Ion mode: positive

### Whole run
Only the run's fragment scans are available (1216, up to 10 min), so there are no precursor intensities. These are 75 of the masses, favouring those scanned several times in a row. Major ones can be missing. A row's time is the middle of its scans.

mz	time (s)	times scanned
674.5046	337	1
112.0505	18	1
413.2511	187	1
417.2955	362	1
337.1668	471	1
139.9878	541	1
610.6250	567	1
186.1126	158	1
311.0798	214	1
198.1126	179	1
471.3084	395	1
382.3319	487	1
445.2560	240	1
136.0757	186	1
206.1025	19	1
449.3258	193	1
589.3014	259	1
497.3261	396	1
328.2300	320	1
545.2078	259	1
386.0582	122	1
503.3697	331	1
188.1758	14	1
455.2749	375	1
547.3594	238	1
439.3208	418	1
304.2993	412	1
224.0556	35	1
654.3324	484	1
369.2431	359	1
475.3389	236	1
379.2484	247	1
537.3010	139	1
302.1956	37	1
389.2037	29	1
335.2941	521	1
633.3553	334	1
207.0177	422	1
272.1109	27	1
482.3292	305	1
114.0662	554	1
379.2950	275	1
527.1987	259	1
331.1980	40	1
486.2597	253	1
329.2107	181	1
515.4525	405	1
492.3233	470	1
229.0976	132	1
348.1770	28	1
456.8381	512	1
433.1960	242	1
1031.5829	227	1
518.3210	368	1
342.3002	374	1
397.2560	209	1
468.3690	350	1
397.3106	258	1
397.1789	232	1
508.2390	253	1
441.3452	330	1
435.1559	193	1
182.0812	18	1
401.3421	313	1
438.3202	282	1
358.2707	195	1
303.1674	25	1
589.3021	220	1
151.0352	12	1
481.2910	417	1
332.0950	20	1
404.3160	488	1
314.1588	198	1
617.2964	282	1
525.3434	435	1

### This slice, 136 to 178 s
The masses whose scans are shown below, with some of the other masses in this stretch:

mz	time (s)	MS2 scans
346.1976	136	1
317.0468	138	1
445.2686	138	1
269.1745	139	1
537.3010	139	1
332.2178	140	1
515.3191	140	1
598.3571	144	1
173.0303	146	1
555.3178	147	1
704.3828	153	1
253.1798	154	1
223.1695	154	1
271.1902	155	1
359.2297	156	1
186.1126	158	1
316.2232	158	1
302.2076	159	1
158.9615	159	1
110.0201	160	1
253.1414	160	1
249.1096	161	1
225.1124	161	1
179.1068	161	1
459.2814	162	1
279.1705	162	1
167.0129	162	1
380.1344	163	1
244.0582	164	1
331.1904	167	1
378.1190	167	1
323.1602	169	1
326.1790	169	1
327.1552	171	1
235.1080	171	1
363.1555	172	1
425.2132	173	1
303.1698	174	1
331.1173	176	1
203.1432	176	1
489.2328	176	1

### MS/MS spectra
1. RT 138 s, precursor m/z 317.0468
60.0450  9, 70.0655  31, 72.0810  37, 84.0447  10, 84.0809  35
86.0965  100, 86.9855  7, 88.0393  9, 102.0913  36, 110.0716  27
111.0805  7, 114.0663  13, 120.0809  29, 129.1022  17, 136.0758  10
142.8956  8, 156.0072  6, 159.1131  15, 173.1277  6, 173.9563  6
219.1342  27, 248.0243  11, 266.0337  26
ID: By mass alone: 114.0663 C4H8N3O+, 111.0805 C7H11O+, 88.0393 C3H6NO2+, 86.0965 C5H12N+, 84.0809 C5H10N+, 84.0447 C4H6NO+, 72.0810 C4H10N+, 70.0655 C4H8N+, 60.0450 C2H6NO+. Possible markers: 86.0965 (leucine or isoleucine immonium), 84.0809 (lysine or pipecolate immonium), 70.0655 (proline immonium). No formula scored well. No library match.

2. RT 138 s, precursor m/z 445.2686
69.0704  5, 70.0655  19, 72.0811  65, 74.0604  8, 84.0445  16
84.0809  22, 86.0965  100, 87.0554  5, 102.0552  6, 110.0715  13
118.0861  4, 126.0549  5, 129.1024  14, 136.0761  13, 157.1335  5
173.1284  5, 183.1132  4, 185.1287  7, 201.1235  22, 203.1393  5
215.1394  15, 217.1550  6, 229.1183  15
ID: By mass alone: 157.1335 C8H17N2O+, 136.0761 C8H10NO+, 129.1024 C6H13N2O+, 102.0552 C4H8NO2+, 86.0965 C5H12N+, 84.0809 C5H10N+, 84.0445 C4H6NO+, 74.0604 C3H8NO+, 72.0811 C4H10N+, 70.0655 C4H8N+. Possible markers: 86.0965 (leucine or isoleucine immonium), 84.0809 (lysine or pipecolate immonium), 84.0445 (glutamate or glutamine fragment). Candidate ion formulas, none certain: C25H37N2O5+ 0.23. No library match.

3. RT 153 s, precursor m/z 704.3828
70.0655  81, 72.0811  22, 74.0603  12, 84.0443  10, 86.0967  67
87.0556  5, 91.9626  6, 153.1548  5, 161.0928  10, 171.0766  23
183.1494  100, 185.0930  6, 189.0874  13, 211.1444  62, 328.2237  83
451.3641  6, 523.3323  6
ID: Best ion formula, uncertain: C30H54N7O12+.
Annotated peaks:
  211.1444 C11H19N2O2+
  189.0874 C7H13N2O4+
  185.0930 C8H13N2O3+
  183.1494 C10H19N2O+
  171.0766 C7H11N2O3+
  161.0928 C6H13N2O3+
  87.0556 C3H7N2O+
  86.0967 C5H12N+
  84.0443 C4H6NO+
  74.0603 C3H8NO+
  72.0811 C4H10N+
  70.0655 C4H8N+

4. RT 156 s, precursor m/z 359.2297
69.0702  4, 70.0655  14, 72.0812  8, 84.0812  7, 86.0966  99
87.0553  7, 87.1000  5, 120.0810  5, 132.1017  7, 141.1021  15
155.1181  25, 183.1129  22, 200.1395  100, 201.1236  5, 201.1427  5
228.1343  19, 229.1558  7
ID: Tentatively Asn-Leu-Ile, CCC(C)C(NC(=O)C(CC(C)C)NC(=O)C(N)CC(N)=O)C(=O)O or a related isomer (C16H30N4O5, [M+H]+).
Annotated peaks:
  229.1558 C11H21N2O3+
  228.1343 C10H18N3O3+
  201.1236 C9H17N2O3+
  200.1395 C9H18N3O2+
  183.1129 C9H15N2O2+
  155.1181 C8H15N2O+
  141.1021 C7H13N2O+
  132.1017 C6H14NO2+
  120.0810 C8H10N+
  87.0553 C3H7N2O+
  86.0966 C5H12N+
  84.0812 C5H10N+
  72.0812 C4H10N+
  70.0655 C4H8N+
  69.0702 C5H9+

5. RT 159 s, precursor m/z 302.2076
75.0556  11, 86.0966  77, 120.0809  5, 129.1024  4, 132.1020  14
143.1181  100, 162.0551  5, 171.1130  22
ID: Likely formula C14H27N3O4 ([M+H]+, ion C14H28N3O4+).
Structure candidates for C14H27N3O4 [M+H]+, most likely first:
  Gly-Ile-Ile, CCC(C)C(NC(=O)C(NC(=O)CN)C(C)CC)C(=O)O 0.17
  Gly-Leu-Ile, CCC(C)C(NC(=O)C(CC(C)C)NC(=O)CN)C(=O)O 0.05
  Gly-Ile-Leu, CCC(C)C(NC(=O)CN)C(=O)NC(CC(C)C)C(=O)O 0.04
  something else 0.74
Annotated peaks:
  171.1130 C8H15N2O2+
  162.0551 C9H8NO2+
  143.1181 C7H15N2O+
  132.1020 C6H14NO2+
  129.1024 C6H13N2O+
  120.0809 C8H10N+
  86.0966 C5H12N+
  75.0556 C2H7N2O+

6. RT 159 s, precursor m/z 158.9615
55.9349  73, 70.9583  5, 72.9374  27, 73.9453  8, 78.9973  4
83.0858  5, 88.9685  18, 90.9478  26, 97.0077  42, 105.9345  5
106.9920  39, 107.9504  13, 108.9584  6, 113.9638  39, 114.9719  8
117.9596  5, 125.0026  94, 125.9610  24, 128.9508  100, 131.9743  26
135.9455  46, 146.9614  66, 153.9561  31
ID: Reads as salt cluster ion.

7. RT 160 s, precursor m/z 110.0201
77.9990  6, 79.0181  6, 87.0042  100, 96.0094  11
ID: Reads as inorganic or metal-containing ion. This scan alone may not settle the call.

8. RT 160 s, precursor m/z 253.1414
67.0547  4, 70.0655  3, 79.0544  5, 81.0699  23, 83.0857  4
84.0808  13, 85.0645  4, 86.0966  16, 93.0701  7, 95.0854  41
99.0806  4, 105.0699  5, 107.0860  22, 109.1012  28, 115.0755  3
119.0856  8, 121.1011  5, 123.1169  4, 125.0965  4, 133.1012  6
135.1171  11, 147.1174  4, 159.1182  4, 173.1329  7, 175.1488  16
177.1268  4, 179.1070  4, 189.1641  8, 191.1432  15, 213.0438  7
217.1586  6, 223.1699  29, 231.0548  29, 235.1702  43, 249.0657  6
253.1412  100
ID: By mass alone: 133.1012 C10H13+, 125.0965 C8H13O+, 123.1169 C9H15+, 121.1011 C9H13+, 115.0755 C6H11O2+, 109.1012 C8H13+, 99.0806 C6H11O+, 95.0854 C7H11+, 86.0966 C5H12N+, 84.0808 C5H10N+, 83.0857 C6H11+, 81.0699 C6H9+, 70.0655 C4H8N+, 67.0547 C5H7+. Possible markers: 86.0966 (leucine or isoleucine immonium), 84.0808 (lysine or pipecolate immonium). No formula scored well. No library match.

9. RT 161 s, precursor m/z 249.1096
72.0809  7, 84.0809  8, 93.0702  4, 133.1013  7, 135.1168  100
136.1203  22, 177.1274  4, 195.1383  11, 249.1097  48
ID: Likely formula C12H18O4 ([M+Na]+, ion C12H18NaO4+). Another ion of the same compound would help confirm this.
Annotated peaks:
  249.1097 C12H18NaO4+ precursor
  135.1168 C10H15+
  133.1013 C10H13+
  93.0702 C7H9+

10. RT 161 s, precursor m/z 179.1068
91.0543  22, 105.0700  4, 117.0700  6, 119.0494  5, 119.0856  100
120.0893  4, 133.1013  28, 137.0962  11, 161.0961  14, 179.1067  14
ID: Likely formula C11H14O2 ([M+H]+, ion C11H15O2+).
Annotated peaks:
  179.1067 C11H15O2+ precursor
  161.0961 C11H13O+ (H2O lost)
  137.0962 C9H13O+ (C2H2O lost)
  133.1013 C10H13+ (CH2O2 lost)
  119.0856 C9H11+ (C2H4O2 lost)
  119.0494 C8H7O+ (C3H8O lost)
  117.0700 C9H9+ (C2H6O2 lost)
  105.0700 C8H9+ (C3H6O2 lost)
  91.0543 C7H7+ (C4H8O2 lost)

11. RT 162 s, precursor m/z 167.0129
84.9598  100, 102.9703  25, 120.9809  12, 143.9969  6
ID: Reads as inorganic or metal-containing ion.

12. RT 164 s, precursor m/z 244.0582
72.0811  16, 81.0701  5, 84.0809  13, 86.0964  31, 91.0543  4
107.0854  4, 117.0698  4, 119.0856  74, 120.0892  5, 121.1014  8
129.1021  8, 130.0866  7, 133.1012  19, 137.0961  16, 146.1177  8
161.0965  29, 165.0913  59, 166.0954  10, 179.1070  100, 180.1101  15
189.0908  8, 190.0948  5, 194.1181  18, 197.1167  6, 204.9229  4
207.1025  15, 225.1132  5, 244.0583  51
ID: Ion formula C11H11NNaO4+; adduct and structure open. Another ion of the same compound would help confirm this. Much of the strong signal is not assigned to this ion.

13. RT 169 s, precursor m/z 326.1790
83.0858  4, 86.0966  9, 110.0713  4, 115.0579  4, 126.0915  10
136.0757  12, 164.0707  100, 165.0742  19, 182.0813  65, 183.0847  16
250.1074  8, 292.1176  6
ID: Candidate ion formulas, none certain: C17H28NO3S+ 0.64. The first would be C17H27NO3S as [M+H]+. Assuming C17H28NO3S+: assigned ions: 182.0813 C9H12NO3+, 164.0707 C9H10NO2+, 136.0757 C8H10NO+, 126.0915 C7H12NO+, 115.0579 C6H11S+, 86.0966 C5H12N+, 83.0858 C6H11+. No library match.

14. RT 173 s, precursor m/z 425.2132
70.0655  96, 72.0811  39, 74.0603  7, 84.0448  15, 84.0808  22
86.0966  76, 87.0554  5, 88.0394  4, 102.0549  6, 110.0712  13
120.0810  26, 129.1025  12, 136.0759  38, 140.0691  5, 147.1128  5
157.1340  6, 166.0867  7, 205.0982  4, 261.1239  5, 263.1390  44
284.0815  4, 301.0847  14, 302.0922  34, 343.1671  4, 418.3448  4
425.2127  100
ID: By mass alone: 157.1340 C8H17N2O+, 147.1128 C6H15N2O2+, 136.0759 C8H10NO+, 129.1025 C6H13N2O+, 120.0810 C8H10N+, 110.0712 C5H8N3+, 102.0549 C4H8NO2+, 87.0554 C3H7N2O+, 86.0966 C5H12N+, 84.0808 C5H10N+, 84.0448 C4H6NO+, 74.0603 C3H8NO+, 72.0811 C4H10N+, 70.0655 C4H8N+. Possible markers: 136.0759 (tyrosine immonium), 120.0810 (phenylalanine immonium), 86.0966 (leucine or isoleucine immonium). Candidate ion formulas, none certain: C17H33N2O10+ 0.48. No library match.

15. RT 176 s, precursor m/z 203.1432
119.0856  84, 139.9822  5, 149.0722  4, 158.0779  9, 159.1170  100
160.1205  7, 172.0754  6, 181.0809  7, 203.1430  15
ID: Ion formula C14H19O+; adduct and structure open. This scan alone may not settle the call.
Annotated peaks:
  203.1430 C14H19O+ precursor
  159.1170 C12H15+ (C2H4O lost)
  119.0856 C9H11+ (C5H8O lost)

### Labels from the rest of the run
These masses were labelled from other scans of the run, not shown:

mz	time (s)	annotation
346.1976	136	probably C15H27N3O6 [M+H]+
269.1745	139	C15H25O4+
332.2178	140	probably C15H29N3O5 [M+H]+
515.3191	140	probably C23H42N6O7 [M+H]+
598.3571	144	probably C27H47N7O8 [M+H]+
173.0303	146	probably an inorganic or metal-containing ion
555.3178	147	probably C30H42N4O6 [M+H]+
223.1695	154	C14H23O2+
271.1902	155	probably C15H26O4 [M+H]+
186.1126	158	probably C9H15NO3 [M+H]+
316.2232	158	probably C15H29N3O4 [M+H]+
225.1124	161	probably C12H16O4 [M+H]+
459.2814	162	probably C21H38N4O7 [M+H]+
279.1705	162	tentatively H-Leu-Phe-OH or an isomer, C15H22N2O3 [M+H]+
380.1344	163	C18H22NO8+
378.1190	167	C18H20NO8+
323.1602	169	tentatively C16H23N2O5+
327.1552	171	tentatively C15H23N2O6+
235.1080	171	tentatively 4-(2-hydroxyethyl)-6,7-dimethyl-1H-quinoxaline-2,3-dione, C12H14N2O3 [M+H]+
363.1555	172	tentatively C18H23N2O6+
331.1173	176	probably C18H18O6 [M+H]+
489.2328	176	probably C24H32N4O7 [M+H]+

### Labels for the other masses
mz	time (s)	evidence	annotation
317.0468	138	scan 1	unassigned
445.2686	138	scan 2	unassigned
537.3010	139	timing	probably [M+Na]+ of the molecule that gives 515.3191 (C23H42N6O7)
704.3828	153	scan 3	tentatively C30H54N7O12+
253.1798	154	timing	probably [M+H-H2O]+ of the molecule that gives 271.1902 (C15H26O4)
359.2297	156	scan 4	tentatively Asn-Leu-Ile or an isomer, C16H30N4O5 [M+H]+
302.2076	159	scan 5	probably C14H27N3O4 [M+H]+
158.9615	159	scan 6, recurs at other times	probably a salt cluster ion (perhaps background, or a peak's tail)
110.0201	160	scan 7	probably an inorganic or metal-containing ion
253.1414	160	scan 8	unassigned
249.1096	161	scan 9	probably C12H18O4 [M+Na]+
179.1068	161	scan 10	probably C11H14O2 [M+H]+
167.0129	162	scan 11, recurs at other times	probably an inorganic or metal-containing ion (perhaps background, or a peak's tail)
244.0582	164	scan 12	probably C11H11NNaO4+ (the spectrum may be mixed)
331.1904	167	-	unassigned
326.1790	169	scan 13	unassigned
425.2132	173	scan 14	unassigned
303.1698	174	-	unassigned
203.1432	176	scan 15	probably C14H19O+

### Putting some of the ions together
- At 140 s, 2 masses probably come from one molecule, C23H42N6O7: 515.3191 [M+H]+ and 537.3010 [M+Na]+.
- At 155 s, 2 masses probably come from one molecule, C15H26O4: 271.1902 [M+H]+ and 253.1798 [M+H-H2O]+.